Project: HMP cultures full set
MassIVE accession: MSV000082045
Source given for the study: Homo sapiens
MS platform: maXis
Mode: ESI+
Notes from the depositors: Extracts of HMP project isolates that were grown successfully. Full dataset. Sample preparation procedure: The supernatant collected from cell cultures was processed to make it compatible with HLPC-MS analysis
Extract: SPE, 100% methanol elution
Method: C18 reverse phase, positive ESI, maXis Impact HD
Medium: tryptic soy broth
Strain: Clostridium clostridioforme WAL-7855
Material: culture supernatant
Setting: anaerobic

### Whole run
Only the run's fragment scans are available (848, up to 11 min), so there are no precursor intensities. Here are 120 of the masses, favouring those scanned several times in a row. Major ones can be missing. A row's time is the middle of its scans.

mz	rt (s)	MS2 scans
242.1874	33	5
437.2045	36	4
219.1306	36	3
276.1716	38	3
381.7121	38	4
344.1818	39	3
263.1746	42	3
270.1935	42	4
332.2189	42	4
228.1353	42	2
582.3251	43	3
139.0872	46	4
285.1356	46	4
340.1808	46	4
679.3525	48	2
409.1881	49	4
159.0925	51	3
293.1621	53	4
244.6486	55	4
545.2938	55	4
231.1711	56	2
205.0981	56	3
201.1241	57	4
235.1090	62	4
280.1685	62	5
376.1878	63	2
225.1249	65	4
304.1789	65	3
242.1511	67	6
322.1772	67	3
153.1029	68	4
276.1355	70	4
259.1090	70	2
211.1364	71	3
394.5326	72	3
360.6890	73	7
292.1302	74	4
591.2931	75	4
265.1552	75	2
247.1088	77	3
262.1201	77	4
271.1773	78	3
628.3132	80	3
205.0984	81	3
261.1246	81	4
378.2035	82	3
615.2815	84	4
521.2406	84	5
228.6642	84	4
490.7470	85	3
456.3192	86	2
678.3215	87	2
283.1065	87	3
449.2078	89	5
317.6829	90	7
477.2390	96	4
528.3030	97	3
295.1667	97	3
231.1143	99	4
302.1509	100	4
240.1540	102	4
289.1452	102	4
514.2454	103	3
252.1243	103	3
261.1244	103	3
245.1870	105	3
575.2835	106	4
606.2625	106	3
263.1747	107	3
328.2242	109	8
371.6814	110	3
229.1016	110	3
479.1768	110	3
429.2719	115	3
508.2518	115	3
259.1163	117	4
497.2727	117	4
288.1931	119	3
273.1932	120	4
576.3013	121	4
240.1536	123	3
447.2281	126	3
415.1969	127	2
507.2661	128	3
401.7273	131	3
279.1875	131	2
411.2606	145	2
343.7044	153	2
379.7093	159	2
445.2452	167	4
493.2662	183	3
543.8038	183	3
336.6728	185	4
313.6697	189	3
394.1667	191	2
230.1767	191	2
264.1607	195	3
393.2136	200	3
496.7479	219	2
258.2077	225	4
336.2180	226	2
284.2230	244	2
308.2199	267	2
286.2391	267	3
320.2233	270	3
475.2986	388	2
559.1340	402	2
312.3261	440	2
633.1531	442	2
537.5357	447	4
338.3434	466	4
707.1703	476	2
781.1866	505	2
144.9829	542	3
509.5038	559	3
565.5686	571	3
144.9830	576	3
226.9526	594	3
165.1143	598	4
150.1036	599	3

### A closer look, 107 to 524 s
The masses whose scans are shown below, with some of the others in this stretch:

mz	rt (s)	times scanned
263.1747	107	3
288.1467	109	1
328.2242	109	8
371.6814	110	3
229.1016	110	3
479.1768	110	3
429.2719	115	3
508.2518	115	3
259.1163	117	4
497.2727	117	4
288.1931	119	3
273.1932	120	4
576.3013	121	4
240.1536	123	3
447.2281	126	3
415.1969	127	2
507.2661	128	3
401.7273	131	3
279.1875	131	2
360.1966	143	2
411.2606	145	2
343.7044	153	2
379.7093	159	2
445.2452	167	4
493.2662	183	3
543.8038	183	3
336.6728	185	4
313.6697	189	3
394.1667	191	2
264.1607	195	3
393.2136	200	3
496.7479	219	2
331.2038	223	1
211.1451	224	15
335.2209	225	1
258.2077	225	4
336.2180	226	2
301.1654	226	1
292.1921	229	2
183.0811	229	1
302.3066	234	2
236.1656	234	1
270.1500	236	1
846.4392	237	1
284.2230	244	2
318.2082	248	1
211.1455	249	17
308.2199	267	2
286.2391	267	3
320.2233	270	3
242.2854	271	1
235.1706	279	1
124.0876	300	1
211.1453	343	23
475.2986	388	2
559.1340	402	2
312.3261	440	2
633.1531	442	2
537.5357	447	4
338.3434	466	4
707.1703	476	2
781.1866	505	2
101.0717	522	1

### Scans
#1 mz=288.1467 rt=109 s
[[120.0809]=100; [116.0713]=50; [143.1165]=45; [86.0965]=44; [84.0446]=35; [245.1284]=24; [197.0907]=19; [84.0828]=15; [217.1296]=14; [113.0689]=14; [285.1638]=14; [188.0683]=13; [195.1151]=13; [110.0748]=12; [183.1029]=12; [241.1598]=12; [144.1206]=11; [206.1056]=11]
Fragments with one fitting formula: 116.0713 C5H10NO2+, 86.0965 C5H12N+, 84.0446 C4H6NO+.

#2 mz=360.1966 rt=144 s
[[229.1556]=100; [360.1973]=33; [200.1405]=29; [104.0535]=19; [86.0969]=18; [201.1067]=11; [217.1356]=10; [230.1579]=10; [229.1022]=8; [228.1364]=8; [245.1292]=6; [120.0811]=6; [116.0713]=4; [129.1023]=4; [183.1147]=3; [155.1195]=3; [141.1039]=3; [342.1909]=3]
Ion C16H30N3O4S+, likely [M+H]+ of C16H29N3O4S; structure open.
Peak formulas, by exact mass: 86.0969 = C5H12N+ | 104.0535 = C4H10NS+ | 116.0713 = C5H10NO2+ | 200.1405 = C9H18N3O2+ | 201.1067 = C9H17N2OS+ | 217.1356 = C13H17N2O+ | 229.1022 = C10H17N2O2S+ | 229.1556 = C11H21N2O3+ | 245.1292 = C14H17N2O2+ | 360.1973 = precursor
Chance of each structure for C16H29N3O4S [M+H]+: Met-Pro-Ile, CCC(C)C(NC(=O)C1CCCN1C(=O)C(N)CCSC)C(=O)O: 26% | Met-Pro-Leu, CSCCC(N)C(=O)N1CCCC1C(=O)NC(CC(C)C)C(=O)O: 21% | not listed: 53%

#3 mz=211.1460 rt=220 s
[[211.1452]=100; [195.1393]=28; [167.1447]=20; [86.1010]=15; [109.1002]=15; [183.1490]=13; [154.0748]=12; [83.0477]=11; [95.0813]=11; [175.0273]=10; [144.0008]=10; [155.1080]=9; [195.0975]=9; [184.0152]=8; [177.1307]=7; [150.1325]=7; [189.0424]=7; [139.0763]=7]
Fragments with one fitting formula: 167.1447 C11H19O+, 155.1080 C9H15O2+.

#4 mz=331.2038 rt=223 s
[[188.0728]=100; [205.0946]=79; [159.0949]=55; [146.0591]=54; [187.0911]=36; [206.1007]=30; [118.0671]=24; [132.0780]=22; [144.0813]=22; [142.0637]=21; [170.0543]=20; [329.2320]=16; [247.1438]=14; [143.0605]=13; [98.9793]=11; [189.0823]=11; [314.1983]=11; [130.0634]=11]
Likely Trp-C8:0, CCCCCCCC(=O)NC(Cc1c[nH]c2ccccc12)C(=O)O or a close isomer (C19H26N2O3, [M+H]+). Some main peaks are unassigned, so the spectrum may be mixed.

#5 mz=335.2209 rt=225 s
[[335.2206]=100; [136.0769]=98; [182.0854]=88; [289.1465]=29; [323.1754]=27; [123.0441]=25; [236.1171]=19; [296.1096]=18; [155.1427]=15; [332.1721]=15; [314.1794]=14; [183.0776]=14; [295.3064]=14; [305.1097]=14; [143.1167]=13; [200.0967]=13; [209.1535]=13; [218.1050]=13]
Not annotated.

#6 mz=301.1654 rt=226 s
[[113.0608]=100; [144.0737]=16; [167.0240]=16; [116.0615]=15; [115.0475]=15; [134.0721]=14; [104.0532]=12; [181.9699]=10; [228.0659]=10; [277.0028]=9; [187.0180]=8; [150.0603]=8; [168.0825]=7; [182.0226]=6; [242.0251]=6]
Fragments with one fitting formula: 113.0608 C6H9O2+. Formula candidates: C16H21N4O2+, score 0.10.

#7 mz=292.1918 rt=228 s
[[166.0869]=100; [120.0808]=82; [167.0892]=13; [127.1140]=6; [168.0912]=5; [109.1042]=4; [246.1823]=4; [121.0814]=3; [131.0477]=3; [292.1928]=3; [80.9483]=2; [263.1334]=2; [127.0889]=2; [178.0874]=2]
Likely Phe-C8:0, CCCCCCCC(=O)NC(Cc1ccccc1)C(=O)O or a close isomer (C17H25NO3, [M+H]+). Class: Carboxylic acids and derivatives. This scan alone may not settle the call.
Peak formulas, by exact mass: 166.0869 = C9H12NO2+ | 292.1928 = precursor
Chance of each structure for C17H25NO3 [M+H]+: Phe-C8:0, CCCCCCCC(=O)NC(Cc1ccccc1)C(=O)O: 38% | not listed: 62%

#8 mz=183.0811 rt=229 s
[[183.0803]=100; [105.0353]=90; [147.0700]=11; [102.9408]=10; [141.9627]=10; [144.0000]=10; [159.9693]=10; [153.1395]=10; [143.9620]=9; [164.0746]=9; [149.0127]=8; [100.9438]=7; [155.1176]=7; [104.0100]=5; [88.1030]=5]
Ion formula C13H11O+; adduct and structure open. This scan alone may not settle the call. Some main peaks are unassigned, so the spectrum may be mixed.

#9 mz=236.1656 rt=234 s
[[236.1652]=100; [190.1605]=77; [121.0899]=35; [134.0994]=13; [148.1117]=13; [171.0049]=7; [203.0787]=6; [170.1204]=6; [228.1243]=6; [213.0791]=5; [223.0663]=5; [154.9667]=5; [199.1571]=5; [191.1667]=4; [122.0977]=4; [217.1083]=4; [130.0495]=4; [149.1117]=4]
Ion C14H22NO2+, likely [M+H]+ of C14H21NO2; structure open. This scan alone may not settle the call.
Peak formulas, by exact mass: 121.0899 = C8H11N+• | 122.0977 = C8H12N+ | 148.1117 = C10H14N+ loss of C4H8O2 | 190.1605 = C13H20N+ loss of CH2O2 | 236.1652 = precursor

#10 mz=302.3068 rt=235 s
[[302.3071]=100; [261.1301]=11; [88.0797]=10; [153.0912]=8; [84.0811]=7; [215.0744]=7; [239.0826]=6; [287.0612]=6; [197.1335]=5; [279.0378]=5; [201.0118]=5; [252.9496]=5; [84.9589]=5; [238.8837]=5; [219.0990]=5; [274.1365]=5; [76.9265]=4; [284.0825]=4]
Ion formula C18H40NO2+; adduct and structure open. This scan alone may not settle the call.

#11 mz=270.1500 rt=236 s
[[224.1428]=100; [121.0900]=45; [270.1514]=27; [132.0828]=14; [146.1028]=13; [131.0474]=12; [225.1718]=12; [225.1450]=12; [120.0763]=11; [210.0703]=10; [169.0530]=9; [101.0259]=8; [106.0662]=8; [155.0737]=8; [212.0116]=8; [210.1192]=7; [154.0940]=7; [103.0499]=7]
Ion C17H20NO2+, likely [M+H]+ of C17H19NO2; structure open.
Peak formulas, by exact mass: 106.0662 = C7H8N+ | 121.0900 = C8H11N+• | 224.1428 = C16H18N+ loss of CH2O2 | 270.1514 = precursor
Chance of each structure for C17H19NO2 [M+H]+: 2-(4-ethylanilino)-3-phenylpropanoic acid, CCc1ccc(NC(Cc2ccccc2)C(=O)O)cc1: 8% | 2-(2-ethylanilino)-3-phenylpropanoic acid, CCc1ccccc1NC(Cc1ccccc1)C(=O)O: 7% | 2-(3,4-dimethylanilino)-3-phenylpropanoic acid, Cc1ccc(NC(Cc2ccccc2)C(=O)O)cc1C: 4% | not listed: 81%

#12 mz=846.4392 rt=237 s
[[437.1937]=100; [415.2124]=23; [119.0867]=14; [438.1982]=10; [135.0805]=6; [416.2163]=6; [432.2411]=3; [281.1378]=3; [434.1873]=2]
Best ion formula, uncertain: C48H64NO12+. This ion alone may not settle the call.
Peak formulas, by exact mass: 119.0867 = C9H11+ | 135.0805 = C9H11O+ | 415.2124 = C24H31O6+ | 437.1937 = C33H25O+

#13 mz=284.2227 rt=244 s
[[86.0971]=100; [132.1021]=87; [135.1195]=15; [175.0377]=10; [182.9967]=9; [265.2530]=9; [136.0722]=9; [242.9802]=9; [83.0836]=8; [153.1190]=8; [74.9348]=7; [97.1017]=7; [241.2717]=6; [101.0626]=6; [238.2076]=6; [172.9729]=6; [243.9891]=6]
Ion C16H30NO3+, likely [M+H]+ of C16H29NO3; structure open. Class: Carboxylic acids and derivatives. This scan alone may not settle the call.
Peak formulas, by exact mass: 86.0971 = C5H12N+ | 97.1017 = C7H13+ | 132.1021 = C6H14NO2+

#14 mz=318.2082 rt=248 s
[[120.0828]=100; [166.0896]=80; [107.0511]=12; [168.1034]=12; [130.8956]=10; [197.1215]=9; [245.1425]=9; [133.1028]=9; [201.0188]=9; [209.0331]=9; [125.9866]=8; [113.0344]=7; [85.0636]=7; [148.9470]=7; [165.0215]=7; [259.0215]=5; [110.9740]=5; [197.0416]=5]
Ion formula C19H28NO3+; adduct and structure open. This scan alone may not settle the call. Some main peaks are unassigned, so the spectrum may be mixed.

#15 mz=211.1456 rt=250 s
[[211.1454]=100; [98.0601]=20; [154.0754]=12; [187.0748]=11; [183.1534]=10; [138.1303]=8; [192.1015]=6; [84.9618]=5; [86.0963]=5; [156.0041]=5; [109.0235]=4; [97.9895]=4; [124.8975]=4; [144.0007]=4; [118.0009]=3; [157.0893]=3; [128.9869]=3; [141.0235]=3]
Ion formula C11H19N2O2+; adduct and structure open. This scan alone may not settle the call.

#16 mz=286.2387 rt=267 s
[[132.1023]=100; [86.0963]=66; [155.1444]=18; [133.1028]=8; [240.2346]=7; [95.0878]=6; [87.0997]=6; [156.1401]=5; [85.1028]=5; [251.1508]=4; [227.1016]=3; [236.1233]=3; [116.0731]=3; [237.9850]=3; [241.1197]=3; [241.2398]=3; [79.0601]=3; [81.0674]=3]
Tentatively 2-(decanoylamino)hexanoic acid, CCCCCCCCCC(=O)NC(CCCC)C(=O)O or a related isomer (C16H31NO3, [M+H]+). Class: Carboxylic acids and derivatives.
Peak formulas, by exact mass: 85.1028 = C6H13+ | 86.0963 = C5H12N+ | 132.1023 = C6H14NO2+ | 155.1444 = C10H19O+ | 156.1401 = C9H18NO+ | 240.2346 = C15H30NO+ loss of CH2O2

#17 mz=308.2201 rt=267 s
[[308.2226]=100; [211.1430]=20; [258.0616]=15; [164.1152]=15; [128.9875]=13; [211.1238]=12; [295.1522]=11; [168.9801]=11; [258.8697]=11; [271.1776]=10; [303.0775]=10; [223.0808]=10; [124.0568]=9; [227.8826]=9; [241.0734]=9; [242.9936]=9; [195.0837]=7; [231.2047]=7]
Elutes with scan 16, and the two masses fit one molecule, C16H31NO3, as [M+H]+ there and [M+Na]+ here. From this scan alone: Best ion formula, uncertain: C18H30NO3+. This scan alone may not settle the call. Some main peaks are unassigned, so the spectrum may be mixed.

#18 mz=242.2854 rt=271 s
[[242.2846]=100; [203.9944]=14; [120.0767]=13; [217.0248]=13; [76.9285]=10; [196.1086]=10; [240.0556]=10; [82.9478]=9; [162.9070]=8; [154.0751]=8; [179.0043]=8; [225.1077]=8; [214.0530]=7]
Ion formula C16H36N+; adduct and structure open. This scan alone may not settle the call.

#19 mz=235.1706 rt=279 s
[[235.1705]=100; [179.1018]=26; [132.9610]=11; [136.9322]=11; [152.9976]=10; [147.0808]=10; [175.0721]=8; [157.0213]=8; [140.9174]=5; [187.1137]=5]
Ion formula C15H23O2+; adduct and structure open. This scan alone may not settle the call.

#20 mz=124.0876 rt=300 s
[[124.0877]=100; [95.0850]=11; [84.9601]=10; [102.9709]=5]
Best ion formula, uncertain: C6H10N3+. This scan alone may not settle the call.

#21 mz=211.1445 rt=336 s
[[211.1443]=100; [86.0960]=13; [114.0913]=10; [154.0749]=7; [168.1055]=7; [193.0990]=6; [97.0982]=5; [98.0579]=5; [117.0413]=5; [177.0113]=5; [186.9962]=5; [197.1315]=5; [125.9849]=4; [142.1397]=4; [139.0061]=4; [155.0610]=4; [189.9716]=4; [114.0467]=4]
Tentatively Cyclo(proline-leucine), CC(C)CC1NC(=O)C2CCCN2C1=O or a related isomer (C11H18N2O2, [M+H]+).

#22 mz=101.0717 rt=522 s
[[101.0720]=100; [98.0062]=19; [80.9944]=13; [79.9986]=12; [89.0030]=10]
Best ion formula, uncertain: C4H9N2O+. This scan alone may not settle the call.

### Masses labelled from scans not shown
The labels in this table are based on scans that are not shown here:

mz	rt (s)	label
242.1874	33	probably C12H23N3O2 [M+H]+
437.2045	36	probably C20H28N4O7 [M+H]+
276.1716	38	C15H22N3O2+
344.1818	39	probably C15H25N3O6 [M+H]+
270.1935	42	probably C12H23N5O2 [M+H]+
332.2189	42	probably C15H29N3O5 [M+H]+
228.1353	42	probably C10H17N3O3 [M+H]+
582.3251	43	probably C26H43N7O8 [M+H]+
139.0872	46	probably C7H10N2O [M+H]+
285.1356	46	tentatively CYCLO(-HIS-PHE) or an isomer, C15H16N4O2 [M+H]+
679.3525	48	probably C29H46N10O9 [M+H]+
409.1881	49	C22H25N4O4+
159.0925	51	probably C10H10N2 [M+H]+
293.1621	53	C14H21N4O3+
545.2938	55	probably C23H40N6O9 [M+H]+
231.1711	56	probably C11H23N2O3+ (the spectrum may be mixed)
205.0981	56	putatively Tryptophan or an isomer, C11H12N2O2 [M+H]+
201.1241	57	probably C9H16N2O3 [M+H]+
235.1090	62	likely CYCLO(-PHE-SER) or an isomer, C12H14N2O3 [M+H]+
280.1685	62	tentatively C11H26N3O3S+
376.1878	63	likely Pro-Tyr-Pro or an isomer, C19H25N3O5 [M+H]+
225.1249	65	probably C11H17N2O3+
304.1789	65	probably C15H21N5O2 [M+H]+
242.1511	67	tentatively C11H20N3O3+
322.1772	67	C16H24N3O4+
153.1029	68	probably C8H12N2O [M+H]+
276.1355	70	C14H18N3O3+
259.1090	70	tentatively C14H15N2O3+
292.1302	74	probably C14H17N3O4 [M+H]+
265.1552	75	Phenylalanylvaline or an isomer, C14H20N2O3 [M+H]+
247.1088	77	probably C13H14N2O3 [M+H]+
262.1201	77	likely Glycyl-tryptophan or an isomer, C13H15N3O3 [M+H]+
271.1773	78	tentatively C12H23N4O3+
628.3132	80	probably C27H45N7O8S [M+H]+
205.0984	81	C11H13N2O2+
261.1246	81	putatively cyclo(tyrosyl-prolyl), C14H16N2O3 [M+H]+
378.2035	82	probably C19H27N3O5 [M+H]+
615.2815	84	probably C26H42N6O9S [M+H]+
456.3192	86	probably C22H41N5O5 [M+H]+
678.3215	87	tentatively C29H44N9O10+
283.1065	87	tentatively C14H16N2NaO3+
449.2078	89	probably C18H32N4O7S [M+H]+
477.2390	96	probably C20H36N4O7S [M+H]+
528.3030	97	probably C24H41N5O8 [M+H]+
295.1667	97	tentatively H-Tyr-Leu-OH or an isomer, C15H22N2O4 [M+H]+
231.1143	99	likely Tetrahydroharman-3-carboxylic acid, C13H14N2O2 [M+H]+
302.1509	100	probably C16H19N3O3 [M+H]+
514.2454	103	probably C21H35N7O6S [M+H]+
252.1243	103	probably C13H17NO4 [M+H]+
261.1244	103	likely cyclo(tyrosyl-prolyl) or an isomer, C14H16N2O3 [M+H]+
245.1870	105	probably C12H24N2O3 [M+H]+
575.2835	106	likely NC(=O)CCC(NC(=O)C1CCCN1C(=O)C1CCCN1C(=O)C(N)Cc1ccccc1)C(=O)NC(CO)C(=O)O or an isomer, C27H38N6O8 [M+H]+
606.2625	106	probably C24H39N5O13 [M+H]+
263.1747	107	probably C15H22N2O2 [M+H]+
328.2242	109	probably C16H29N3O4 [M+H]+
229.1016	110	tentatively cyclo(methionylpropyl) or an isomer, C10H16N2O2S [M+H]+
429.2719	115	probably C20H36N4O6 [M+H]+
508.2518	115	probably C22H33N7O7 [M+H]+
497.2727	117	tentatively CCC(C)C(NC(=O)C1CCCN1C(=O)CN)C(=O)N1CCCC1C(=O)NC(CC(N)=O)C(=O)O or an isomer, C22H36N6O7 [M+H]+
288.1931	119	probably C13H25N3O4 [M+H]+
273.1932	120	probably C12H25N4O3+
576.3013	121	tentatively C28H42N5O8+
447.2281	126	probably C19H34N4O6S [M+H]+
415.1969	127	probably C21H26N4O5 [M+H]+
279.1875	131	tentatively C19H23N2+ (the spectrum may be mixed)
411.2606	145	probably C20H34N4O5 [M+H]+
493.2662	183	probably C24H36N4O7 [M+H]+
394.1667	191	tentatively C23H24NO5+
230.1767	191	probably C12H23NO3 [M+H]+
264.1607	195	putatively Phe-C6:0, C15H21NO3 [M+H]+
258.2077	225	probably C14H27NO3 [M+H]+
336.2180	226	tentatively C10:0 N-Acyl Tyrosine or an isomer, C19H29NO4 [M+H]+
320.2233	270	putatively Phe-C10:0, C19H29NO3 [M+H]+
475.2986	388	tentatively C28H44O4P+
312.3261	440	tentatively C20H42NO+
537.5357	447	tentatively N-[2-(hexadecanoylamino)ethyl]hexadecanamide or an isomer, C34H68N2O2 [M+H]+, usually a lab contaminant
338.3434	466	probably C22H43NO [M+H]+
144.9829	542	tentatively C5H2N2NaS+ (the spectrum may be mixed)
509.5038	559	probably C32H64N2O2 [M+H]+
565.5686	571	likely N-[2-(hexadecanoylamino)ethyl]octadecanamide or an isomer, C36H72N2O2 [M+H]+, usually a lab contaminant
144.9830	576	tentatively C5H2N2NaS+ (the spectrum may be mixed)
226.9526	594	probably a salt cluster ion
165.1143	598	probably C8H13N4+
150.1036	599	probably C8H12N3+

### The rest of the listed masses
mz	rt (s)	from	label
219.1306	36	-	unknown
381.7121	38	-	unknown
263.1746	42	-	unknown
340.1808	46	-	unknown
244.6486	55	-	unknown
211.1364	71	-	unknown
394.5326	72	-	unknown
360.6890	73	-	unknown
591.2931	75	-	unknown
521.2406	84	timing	probably [2M+H]+ of the molecule that gives 261.1246 (putatively cyclo(tyrosyl-prolyl))
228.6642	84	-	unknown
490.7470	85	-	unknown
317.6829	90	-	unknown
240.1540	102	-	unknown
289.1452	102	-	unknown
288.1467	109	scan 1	unknown
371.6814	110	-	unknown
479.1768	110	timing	probably [2M+Na]+ of the molecule that gives 229.1016 (tentatively cyclo(methionylpropyl) or an isomer)
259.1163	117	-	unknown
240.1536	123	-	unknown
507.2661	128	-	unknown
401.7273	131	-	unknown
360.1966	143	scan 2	probably C16H29N3O4S [M+H]+
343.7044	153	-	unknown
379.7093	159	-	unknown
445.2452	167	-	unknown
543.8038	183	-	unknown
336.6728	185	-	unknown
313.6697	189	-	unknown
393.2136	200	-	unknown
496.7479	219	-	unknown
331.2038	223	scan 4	likely Trp-C8:0 or an isomer, C19H26N2O3 [M+H]+ (the spectrum may be mixed)
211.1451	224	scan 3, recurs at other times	unknown (perhaps background, or a peak's tail)
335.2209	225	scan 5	unknown
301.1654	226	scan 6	unknown
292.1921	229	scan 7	likely Phe-C8:0 or an isomer, C17H25NO3 [M+H]+
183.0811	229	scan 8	probably C13H11O+ (the spectrum may be mixed)
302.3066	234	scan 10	probably C18H40NO2+
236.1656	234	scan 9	probably C14H21NO2 [M+H]+
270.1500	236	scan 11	probably C17H19NO2 [M+H]+
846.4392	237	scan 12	tentatively C48H64NO12+
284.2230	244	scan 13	probably C16H29NO3 [M+H]+
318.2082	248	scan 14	probably C19H28NO3+ (the spectrum may be mixed)
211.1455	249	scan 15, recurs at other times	probably C11H19N2O2+ (perhaps background, or a peak's tail)
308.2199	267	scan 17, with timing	tentatively C18H30NO3+ (the spectrum may be mixed), though it may just be [M+Na]+ of the molecule that gives 286.2391 (tentatively 2-(decanoylamino)hexanoic acid or an isomer)
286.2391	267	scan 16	tentatively 2-(decanoylamino)hexanoic acid or an isomer, C16H31NO3 [M+H]+
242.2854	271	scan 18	probably C16H36N+
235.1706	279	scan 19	probably C15H23O2+
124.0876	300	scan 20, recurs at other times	tentatively C6H10N3+ (perhaps background, or a peak's tail)
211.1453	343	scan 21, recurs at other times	tentatively Cyclo(proline-leucine) or an isomer, C11H18N2O2 [M+H]+ (perhaps background, or a peak's tail)
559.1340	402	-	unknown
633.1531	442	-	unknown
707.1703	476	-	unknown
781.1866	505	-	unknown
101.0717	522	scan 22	tentatively C4H9N2O+

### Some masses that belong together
- At 81 s, 2 masses probably come from one molecule, putatively cyclo(tyrosyl-prolyl) (C14H16N2O3): 261.1246 [M+H]+ and 521.2406 [2M+H]+.
- At 110 s, 2 masses probably come from one molecule, tentatively cyclo(methionylpropyl) or an isomer (C10H16N2O2S): 229.1016 [M+H]+ and 479.1768 [2M+Na]+.